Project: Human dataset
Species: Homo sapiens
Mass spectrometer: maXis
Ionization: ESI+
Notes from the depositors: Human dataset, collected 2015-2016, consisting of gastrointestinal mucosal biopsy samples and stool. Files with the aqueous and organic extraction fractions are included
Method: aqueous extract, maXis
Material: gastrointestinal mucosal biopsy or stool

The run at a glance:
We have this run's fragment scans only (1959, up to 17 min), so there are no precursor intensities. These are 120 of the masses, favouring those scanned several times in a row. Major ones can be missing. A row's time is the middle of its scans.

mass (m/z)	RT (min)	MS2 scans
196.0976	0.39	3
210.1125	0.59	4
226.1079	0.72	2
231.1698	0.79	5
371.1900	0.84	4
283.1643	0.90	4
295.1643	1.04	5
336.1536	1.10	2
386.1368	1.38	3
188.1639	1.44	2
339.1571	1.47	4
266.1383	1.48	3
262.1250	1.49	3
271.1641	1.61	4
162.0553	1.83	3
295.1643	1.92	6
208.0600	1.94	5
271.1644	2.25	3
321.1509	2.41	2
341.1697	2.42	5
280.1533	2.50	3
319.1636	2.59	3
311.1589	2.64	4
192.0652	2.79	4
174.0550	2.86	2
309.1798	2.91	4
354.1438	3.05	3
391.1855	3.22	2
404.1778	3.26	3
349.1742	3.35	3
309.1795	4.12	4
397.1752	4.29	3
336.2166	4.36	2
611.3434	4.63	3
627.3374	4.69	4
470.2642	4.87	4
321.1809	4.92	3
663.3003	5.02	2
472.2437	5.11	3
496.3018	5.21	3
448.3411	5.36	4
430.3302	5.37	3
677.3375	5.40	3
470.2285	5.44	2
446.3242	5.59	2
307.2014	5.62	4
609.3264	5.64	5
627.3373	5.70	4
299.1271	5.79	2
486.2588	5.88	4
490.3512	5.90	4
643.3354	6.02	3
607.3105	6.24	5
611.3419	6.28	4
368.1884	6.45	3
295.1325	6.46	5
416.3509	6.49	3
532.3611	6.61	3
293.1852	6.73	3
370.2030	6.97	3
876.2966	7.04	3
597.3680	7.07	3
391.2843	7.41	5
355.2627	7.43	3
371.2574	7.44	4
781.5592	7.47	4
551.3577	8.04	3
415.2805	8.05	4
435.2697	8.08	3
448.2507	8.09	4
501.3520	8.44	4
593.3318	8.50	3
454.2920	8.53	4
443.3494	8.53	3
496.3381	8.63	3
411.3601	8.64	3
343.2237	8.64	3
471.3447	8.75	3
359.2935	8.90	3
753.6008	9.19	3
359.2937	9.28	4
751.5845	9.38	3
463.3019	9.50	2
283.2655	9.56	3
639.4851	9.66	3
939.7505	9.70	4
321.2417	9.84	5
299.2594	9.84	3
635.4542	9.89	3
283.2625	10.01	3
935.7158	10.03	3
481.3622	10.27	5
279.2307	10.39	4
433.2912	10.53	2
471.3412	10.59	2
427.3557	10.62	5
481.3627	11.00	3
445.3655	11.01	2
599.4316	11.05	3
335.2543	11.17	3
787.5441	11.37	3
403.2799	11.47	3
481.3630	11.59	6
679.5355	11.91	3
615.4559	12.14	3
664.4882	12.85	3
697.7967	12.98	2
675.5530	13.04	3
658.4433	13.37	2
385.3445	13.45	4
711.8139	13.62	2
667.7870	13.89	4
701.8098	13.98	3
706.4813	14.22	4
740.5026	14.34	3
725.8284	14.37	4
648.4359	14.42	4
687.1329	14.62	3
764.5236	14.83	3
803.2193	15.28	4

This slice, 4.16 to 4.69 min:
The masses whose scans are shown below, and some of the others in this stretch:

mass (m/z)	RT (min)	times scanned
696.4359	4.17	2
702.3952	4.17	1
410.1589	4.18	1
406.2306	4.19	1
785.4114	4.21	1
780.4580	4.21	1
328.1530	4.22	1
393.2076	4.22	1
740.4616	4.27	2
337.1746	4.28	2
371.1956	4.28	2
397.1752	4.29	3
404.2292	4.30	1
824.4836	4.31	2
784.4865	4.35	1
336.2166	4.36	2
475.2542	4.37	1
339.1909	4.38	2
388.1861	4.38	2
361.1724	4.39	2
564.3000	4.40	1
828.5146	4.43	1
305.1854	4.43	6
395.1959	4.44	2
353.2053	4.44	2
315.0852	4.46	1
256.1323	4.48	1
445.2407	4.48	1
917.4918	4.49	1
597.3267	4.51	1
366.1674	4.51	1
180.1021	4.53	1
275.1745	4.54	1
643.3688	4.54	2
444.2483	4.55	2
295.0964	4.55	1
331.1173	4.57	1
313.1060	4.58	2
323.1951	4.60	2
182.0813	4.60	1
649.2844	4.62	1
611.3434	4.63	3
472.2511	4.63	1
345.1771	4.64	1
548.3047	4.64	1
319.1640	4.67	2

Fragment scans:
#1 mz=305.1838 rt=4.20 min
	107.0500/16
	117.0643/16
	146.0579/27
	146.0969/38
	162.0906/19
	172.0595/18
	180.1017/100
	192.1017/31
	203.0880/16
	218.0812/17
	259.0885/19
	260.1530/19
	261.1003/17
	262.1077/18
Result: Tentative composition C17H25N2O3+. A better scan would help confirm this. Some main peaks are unassigned, so the spectrum may be mixed.

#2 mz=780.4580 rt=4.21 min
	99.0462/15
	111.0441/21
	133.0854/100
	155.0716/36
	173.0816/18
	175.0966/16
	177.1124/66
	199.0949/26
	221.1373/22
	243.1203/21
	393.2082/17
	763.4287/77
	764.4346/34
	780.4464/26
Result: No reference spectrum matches. No confident formula. By mass alone: 111.0441 C6H7O2+.

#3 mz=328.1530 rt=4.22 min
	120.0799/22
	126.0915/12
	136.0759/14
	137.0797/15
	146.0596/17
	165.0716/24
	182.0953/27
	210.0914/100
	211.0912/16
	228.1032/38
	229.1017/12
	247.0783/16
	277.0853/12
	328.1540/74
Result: Ion C19H22NO4+, likely [M+H]+ of C19H21NO4; structure open. (p = 0.88).
Peak assignments: 328.1540 precursor; 229.1017 C18H13+; 210.0914 C14H12NO+; 182.0953 C13H12N+; 146.0596 C9H8NO+; 136.0759 C8H10NO+; 126.0915 C7H12NO+; 120.0799 C8H10N+
Candidates for C19H21NO4 [M+H]+, with the chance of each: CCOC(=O)c1c(C)nc(C)c(C(=O)OCC)c1-c1ccccc1 (10%); CC(C)(C)OC(=O)NCc1ccccc1-c1ccccc1C(=O)O (5%); none of these (85%)

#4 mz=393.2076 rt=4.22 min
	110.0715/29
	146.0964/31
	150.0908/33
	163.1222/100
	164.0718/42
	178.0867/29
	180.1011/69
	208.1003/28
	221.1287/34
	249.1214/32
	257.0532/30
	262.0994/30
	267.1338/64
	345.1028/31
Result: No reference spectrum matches. No confident formula. By mass alone: 163.1222 C10H15N2+, 146.0964 C10H12N+.

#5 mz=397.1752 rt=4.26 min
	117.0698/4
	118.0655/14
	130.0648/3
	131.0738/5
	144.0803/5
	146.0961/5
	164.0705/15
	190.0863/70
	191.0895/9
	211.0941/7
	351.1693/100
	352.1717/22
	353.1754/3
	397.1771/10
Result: [M+H]+ of C22H24N2O5. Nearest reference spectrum Benazeprilat, c1cccc(CCC(NC2CCc3ccccc3N(CC(=O)O)C2=O)C(=O)O)c1; the fit is partial, so an isomer is as likely.
Peak assignments: 397.1771 precursor; 351.1693 C21H23N2O3+ (CH2O2 lost); 190.0863 C11H12NO2+; 164.0705 C9H10NO2+; 146.0961 C10H12N+; 144.0803 C10H10N+; 130.0648 C9H8N+; 118.0655 C8H8N+; 117.0698 C9H9+

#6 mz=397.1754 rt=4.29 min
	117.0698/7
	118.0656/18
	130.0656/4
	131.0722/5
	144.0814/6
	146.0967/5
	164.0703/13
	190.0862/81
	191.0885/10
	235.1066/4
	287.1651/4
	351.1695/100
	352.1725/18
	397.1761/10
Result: [M+H]+ of C22H24N2O5. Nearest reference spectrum Benazeprilat, O=C(O)CN1C(=O)C(NC(CCc2ccccc2)C(=O)O)CCc2ccccc21; the fit is partial, so an isomer is as likely.
Peak assignments: 397.1761 precursor; 351.1695 C21H23N2O3+ (CH2O2 lost); 235.1066 C12H15N2O3+; 190.0862 C11H12NO2+; 164.0703 C9H10NO2+; 146.0967 C10H12N+; 144.0814 C10H10N+; 130.0656 C9H8N+; 118.0656 C8H8N+; 117.0698 C9H9+

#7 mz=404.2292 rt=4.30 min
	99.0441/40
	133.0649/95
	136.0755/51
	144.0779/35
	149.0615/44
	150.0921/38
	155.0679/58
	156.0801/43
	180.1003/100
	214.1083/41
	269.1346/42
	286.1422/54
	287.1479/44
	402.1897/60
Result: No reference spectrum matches. No confident formula. By mass alone: 156.0801 C11H10N+, 150.0921 C9H12NO+, 99.0441 C5H7O2+.

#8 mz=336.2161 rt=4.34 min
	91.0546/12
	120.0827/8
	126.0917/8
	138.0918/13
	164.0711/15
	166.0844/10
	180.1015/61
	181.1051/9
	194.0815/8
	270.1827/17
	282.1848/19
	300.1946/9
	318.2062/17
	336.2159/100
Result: Ion C19H30NO4+, likely [M+H]+ of C19H29NO4; structure open. (p = 0.84).
Peak assignments: 336.2159 precursor; 318.2062 C19H28NO3+ (H2O lost); 300.1946 C19H26NO2+ (2 H2O lost); 282.1848 C19H24NO+ (3 H2O lost); 194.0815 C10H12NO3+; 180.1015 C10H14NO2+; 164.0711 C9H10NO2+; 138.0918 C8H12NO+; 126.0917 C7H12NO+; 91.0546 C7H7+

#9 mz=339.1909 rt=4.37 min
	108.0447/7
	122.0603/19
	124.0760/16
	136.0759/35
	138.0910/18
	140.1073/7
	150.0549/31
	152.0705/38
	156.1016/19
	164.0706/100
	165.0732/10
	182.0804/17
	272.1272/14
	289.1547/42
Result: Tentative composition C17H27N2O5+. Another ion of the same compound would help confirm this. (p = 0.62).
Peak assignments: 289.1547 C16H21N2O3+; 272.1272 C16H18NO3+; 182.0804 C9H12NO3+; 164.0706 C9H10NO2+; 156.1016 C8H14NO2+; 152.0705 C8H10NO2+; 150.0549 C8H8NO2+; 140.1073 C8H14NO+; 138.0910 C8H12NO+; 136.0759 C8H10NO+; 124.0760 C7H10NO+; 122.0603 C7H8NO+; 108.0447 C6H6NO+

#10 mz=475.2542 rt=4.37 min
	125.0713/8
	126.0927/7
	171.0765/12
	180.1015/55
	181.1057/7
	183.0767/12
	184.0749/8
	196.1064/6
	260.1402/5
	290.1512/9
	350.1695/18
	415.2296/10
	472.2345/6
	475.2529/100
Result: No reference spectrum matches. No confident formula. By mass alone: 125.0713 C6H9N2O+.

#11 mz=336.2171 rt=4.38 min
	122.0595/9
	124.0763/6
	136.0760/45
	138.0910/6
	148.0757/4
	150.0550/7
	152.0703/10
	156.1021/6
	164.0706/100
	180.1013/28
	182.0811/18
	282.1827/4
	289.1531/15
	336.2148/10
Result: Ion C19H30NO4+, likely [M+H]+ of C19H29NO4; structure open. A better scan would help confirm this. (p = 0.77).
Peak assignments: 336.2148 precursor; 182.0811 C9H12NO3+; 180.1013 C10H14NO2+; 164.0706 C9H10NO2+; 156.1021 C8H14NO2+; 152.0703 C8H10NO2+; 150.0550 C8H8NO2+; 148.0757 C9H10NO+; 138.0910 C8H12NO+; 136.0760 C8H10NO+; 124.0763 C7H10NO+; 122.0595 C7H8NO+

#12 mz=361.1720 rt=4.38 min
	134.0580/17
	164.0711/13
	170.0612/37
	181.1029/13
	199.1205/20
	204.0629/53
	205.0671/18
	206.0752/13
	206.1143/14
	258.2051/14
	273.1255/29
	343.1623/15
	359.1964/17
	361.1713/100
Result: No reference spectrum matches. No confident formula. Mass differences fit H2O to 343.1623, C6H10O5 to 199.1205.

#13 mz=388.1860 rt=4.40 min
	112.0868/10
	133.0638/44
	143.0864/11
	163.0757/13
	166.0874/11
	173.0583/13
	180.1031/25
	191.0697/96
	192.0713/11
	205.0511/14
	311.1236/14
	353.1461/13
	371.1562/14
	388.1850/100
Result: Tentative composition C20H26N3O5+. (p = 0.79).
Peak assignments: 388.1850 precursor; 191.0697 C11H11O3+; 173.0583 C9H7N3O+•; 163.0757 C10H11O2+; 143.0864 C11H11+; 133.0638 C9H9O+; 112.0868 C5H10N3+

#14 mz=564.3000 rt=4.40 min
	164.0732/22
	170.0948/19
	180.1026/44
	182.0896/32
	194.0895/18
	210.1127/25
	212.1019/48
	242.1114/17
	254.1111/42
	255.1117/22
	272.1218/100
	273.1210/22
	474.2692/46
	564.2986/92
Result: Tentative composition C27H42N5O8+. The call may need more than this one scan. (p = 0.51).
Peak assignments: 564.2986 precursor; 474.2692 C24H36N5O5+ (C3H6O3 lost); 255.1117 C15H15N2O2+; 212.1019 C9H14N3O3+; 210.1127 C11H16NO3+; 180.1026 C10H14NO2+

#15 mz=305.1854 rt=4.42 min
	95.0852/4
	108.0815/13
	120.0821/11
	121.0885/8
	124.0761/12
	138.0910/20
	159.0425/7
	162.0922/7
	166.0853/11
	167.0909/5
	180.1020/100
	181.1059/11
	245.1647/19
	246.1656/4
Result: The ion is C17H25N2O3+. (p = 0.98).
Peak assignments: 245.1647 C15H21N2O+ (C2H4O2 lost); 180.1020 C10H14NO2+; 166.0853 C9H12NO2+; 138.0910 C8H12NO+; 124.0761 C7H10NO+; 108.0815 C7H10N+

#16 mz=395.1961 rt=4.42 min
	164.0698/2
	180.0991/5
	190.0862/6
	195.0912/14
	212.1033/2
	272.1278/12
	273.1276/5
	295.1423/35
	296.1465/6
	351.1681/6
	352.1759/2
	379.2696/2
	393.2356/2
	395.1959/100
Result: Ion C23H27N2O4+, likely [M+H]+ of C23H26N2O4; structure open. A better scan would help confirm this. (p = 0.76).
Peak assignments: 395.1959 precursor; 351.1681 C21H23N2O3+ (C2H4O lost); 295.1423 C18H19N2O2+; 273.1276 C20H17O+; 272.1278 C16H18NO3+; 195.0912 C13H11N2+; 190.0862 C11H12NO2+; 164.0698 C9H10NO2+

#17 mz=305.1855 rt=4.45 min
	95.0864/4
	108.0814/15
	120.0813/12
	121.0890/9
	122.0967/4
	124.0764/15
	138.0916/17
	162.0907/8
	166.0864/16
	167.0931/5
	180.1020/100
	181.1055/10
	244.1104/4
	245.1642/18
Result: The ion is C17H25N2O3+. (p = 0.98).
Peak assignments: 245.1642 C15H21N2O+ (C2H4O2 lost); 180.1020 C10H14NO2+; 166.0864 C9H12NO2+; 162.0907 C10H12NO+; 138.0916 C8H12NO+; 124.0764 C7H10NO+; 120.0813 C8H10N+; 108.0814 C7H10N+

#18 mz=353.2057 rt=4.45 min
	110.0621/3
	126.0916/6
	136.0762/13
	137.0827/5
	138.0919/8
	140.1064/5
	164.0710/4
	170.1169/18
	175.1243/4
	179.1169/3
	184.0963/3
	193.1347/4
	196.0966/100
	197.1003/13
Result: Tentative composition C18H29N2O5+. (p = 0.68).
Peak assignments: 196.0966 C10H14NO3+; 170.1169 C9H16NO2+; 140.1064 C8H14NO+; 138.0919 C8H12NO+; 136.0762 C8H10NO+; 126.0916 C7H12NO+

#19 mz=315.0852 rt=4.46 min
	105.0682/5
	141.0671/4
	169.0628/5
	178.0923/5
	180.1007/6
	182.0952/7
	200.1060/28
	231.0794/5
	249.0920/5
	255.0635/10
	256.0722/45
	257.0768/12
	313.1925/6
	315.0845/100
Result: Ion C17H15O6+, likely [M+H]+ of C17H14O6; structure open.

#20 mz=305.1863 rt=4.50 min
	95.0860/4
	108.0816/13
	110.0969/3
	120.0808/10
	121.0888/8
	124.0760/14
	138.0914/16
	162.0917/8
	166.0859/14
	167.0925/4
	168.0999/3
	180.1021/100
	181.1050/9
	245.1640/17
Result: The ion is C17H25N2O3+. (p = 0.98).
Peak assignments: 245.1640 C15H21N2O+ (C2H4O2 lost); 180.1021 C10H14NO2+; 166.0859 C9H12NO2+; 162.0917 C10H12NO+; 138.0914 C8H12NO+; 124.0760 C7H10NO+; 120.0808 C8H10N+; 108.0816 C7H10N+

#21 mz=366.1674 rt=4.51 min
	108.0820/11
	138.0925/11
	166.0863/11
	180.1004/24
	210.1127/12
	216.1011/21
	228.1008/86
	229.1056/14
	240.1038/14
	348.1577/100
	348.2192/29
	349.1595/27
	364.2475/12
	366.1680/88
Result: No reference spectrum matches. No confident formula. Mass differences fit H2O to 348.1577.

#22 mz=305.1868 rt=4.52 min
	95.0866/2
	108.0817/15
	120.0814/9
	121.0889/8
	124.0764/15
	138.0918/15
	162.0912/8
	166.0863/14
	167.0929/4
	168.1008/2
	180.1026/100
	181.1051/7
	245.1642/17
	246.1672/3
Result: The ion is C17H25N2O3+. (p = 0.98).
Peak assignments: 245.1642 C15H21N2O+ (C2H4O2 lost); 180.1026 C10H14NO2+; 166.0863 C9H12NO2+; 162.0912 C10H12NO+; 138.0918 C8H12NO+; 124.0764 C7H10NO+; 120.0814 C8H10N+

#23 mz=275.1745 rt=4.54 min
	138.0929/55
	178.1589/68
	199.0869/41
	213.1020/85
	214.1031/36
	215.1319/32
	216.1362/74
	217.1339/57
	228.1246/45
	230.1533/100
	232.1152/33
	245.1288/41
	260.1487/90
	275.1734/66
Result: Tentative composition C16H23N2O2+.

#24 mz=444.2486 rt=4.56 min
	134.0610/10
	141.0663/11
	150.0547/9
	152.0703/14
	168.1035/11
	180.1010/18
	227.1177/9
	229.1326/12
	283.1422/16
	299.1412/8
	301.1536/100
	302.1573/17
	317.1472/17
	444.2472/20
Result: Ion C24H34N3O5+, likely [M+H]+ of C24H33N3O5; structure open. (p = 0.88).
Peak assignments: 444.2472 precursor; 301.1536 C17H21N2O3+; 299.1412 C22H19O+; 283.1422 C17H19N2O2+; 229.1326 C14H17N2O+; 227.1177 C14H15N2O+; 180.1010 C10H14NO2+; 152.0703 C8H10NO2+; 150.0547 C8H8NO2+; 141.0663 C6H9N2O2+

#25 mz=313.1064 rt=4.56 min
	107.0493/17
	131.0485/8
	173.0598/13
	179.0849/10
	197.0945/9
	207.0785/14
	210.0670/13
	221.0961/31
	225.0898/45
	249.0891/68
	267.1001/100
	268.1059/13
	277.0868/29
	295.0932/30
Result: Ion C18H17O5+, likely [M+H]+ of C18H16O5; structure open. (p = 0.89).
Peak assignments: 277.0868 C18H13O3+ (2 H2O lost); 267.1001 C17H15O3+ (CH2O2 lost); 225.0898 C15H13O2+ (C3H4O3 lost); 221.0961 C16H13O+ (C2H4O4 lost); 210.0670 C14H10O2+•; 179.0849 C14H11+; 173.0598 C11H9O2+; 131.0485 C9H7O+; 107.0493 C7H7O+

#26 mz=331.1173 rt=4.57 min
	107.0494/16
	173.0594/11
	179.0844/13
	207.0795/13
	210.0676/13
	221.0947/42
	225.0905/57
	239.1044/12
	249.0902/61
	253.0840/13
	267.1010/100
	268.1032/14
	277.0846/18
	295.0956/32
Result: Ion C18H19O6+, likely [M+H]+ of C18H18O6; structure open. (p = 0.99).
Peak assignments: 295.0956 C18H15O4+ (2 H2O lost); 277.0846 C18H13O3+ (3 H2O lost); 267.1010 C17H15O3+ (CH2O2 + H2O lost); 249.0902 C17H13O2+; 225.0905 C15H13O2+; 221.0947 C16H13O+; 210.0676 C14H10O2+•; 207.0795 C15H11O+; 179.0844 C14H11+; 173.0594 C11H9O2+; 107.0494 C7H7O+

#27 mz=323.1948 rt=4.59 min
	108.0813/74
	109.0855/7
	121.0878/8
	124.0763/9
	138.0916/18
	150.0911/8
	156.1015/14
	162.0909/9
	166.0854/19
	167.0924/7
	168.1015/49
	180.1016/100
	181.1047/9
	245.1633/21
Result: Tentative composition C17H27N2O4+. (p = 0.64).
Peak assignments: 245.1633 C15H21N2O+ (C2H6O3 lost); 180.1016 C10H14NO2+; 168.1015 C9H14NO2+; 166.0854 C9H12NO2+; 162.0909 C10H12NO+; 156.1015 C8H14NO2+; 150.0911 C9H12NO+; 138.0916 C8H12NO+; 124.0763 C7H10NO+; 108.0813 C7H10N+

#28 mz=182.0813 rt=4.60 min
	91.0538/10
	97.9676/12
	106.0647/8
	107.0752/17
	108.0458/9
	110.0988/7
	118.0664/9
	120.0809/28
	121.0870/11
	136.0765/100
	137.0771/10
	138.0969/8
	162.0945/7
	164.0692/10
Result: Ion C9H12NO3+, likely [M+H]+ of C9H11NO3; structure open. (p = 0.76).
Peak assignments: 136.0765 C8H10NO+ (CH2O2 lost); 120.0809 C8H10N+ (CH2O3 lost); 106.0647 C7H8N+ (C2H4O3 lost); 91.0538 C7H7+ (C2H5NO3 lost)

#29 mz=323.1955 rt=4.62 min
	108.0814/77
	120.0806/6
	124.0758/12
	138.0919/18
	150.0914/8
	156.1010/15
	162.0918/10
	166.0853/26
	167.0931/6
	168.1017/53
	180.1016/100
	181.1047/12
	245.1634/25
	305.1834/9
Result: Tentative composition C17H27N2O4+. (p = 0.64).
Peak assignments: 245.1634 C15H21N2O+ (C2H6O3 lost); 180.1016 C10H14NO2+; 168.1017 C9H14NO2+; 166.0853 C9H12NO2+; 162.0918 C10H12NO+; 156.1010 C8H14NO2+; 150.0914 C9H12NO+; 138.0919 C8H12NO+; 124.0758 C7H10NO+; 120.0806 C8H10N+; 108.0814 C7H10N+

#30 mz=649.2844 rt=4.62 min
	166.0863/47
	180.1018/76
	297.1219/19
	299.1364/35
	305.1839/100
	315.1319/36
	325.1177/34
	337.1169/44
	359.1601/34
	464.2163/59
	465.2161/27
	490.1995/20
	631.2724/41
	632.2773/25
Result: Ion C34H41N4O9+, likely [M+H]+ of C34H40N4O9; structure open. (p = 0.99).
Peak assignments: 631.2724 C34H39N4O8+ (H2O lost); 465.2161 C30H29N2O3+; 464.2163 C26H30N3O5+; 359.1601 C19H23N2O5+; 337.1169 C19H17N2O4+; 325.1177 C18H17N2O4+; 315.1319 C17H19N2O4+; 305.1839 C17H25N2O3+; 297.1219 C17H17N2O3+; 180.1018 C10H14NO2+; 166.0863 C9H12NO2+
Candidates for C34H40N4O9 [M+H]+, with the chance of each: CC1=C(CCO)C(=O)NC1Cc1[nH]c(C2c3[nH]c(Cc4[nH]c(C=O)c(C)c4CCO)c(C)c3C(=O)C2C(=O)O)c(CCC(=O)O)c1C (in silico) (12%); none of these (88%)

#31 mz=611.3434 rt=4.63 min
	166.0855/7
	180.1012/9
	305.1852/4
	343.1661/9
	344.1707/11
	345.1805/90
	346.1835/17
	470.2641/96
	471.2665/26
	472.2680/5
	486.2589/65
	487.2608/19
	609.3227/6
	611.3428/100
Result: Ion C33H47N4O7+, likely [M+H]+ of C33H46N4O7; structure open. A better scan would help confirm this. (p = 0.74).
Peak assignments: 611.3428 precursor; 486.2589 C26H36N3O6+; 470.2641 C26H36N3O5+; 345.1805 C19H25N2O4+; 344.1707 C16H26NO7+; 343.1661 C19H23N2O4+; 305.1852 C17H25N2O3+; 180.1012 C10H14NO2+; 166.0855 C9H12NO2+

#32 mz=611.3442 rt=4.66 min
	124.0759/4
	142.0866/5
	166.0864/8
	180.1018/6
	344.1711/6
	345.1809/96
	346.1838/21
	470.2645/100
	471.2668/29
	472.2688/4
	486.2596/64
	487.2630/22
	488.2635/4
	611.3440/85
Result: Tentative composition C33H47N4O7+. (p = 0.64).
Peak assignments: 611.3440 precursor; 486.2596 C26H36N3O6+; 470.2645 C26H36N3O5+; 345.1809 C19H25N2O4+; 344.1711 C16H26NO7+; 180.1018 C10H14NO2+; 166.0864 C9H12NO2+; 142.0866 C7H12NO2+; 124.0759 C7H10NO+

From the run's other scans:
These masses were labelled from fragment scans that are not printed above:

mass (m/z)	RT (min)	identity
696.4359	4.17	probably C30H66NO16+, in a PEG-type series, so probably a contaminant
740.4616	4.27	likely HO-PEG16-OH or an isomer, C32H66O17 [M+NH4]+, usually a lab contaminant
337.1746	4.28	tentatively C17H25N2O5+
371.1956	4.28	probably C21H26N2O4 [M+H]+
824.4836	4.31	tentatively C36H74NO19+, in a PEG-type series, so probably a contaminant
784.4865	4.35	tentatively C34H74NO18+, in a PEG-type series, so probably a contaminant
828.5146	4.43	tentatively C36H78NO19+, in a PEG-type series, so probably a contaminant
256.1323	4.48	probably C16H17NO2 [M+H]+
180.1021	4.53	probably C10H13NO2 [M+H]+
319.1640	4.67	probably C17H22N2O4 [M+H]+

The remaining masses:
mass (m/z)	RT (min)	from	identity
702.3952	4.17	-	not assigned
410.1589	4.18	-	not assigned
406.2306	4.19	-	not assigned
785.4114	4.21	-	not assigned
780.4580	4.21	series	likely a PEG-type polymer or detergent, one of a series 44.026 Da apart in neutral mass
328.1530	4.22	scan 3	probably C19H21NO4 [M+H]+
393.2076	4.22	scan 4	not assigned
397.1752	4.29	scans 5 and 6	tentatively Benazeprilat or an isomer, C22H24N2O5 [M+H]+
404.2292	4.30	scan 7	not assigned
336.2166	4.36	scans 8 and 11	probably C19H29NO4 [M+H]+
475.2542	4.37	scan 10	not assigned
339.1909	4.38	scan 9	tentatively C17H27N2O5+
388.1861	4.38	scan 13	tentatively C20H26N3O5+
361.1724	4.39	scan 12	not assigned
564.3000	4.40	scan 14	tentatively C27H42N5O8+
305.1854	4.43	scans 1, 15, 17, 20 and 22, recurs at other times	tentatively C17H25N2O3+ (the spectrum may be mixed) (perhaps background, or a peak's tail)
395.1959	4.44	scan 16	probably C23H26N2O4 [M+H]+
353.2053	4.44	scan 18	tentatively C18H29N2O5+
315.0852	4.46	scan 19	probably C17H14O6 [M+H]+
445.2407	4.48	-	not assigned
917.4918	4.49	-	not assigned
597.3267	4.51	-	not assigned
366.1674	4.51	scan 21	not assigned
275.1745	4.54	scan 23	tentatively C16H23N2O2+
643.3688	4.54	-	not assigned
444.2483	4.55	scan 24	probably C24H33N3O5 [M+H]+
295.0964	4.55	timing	probably [M+H-2H2O]+ of the molecule that gives 331.1173 (C18H18O6)
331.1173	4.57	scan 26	probably C18H18O6 [M+H]+
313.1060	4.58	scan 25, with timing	probably [M+H-H2O]+ of the molecule that gives 331.1173 (C18H18O6)
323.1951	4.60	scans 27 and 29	tentatively C17H27N2O4+
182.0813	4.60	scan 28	probably C9H11NO3 [M+H]+
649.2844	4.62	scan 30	probably C34H40N4O9 [M+H]+
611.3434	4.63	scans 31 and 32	probably C33H46N4O7 [M+H]+
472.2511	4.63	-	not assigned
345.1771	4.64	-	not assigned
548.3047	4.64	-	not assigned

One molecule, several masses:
- At 4.57 min, 3 masses probably come from one molecule, C18H18O6: 331.1173 [M+H]+, 313.1060 [M+H-H2O]+ and 295.0964 [M+H-2H2O]+.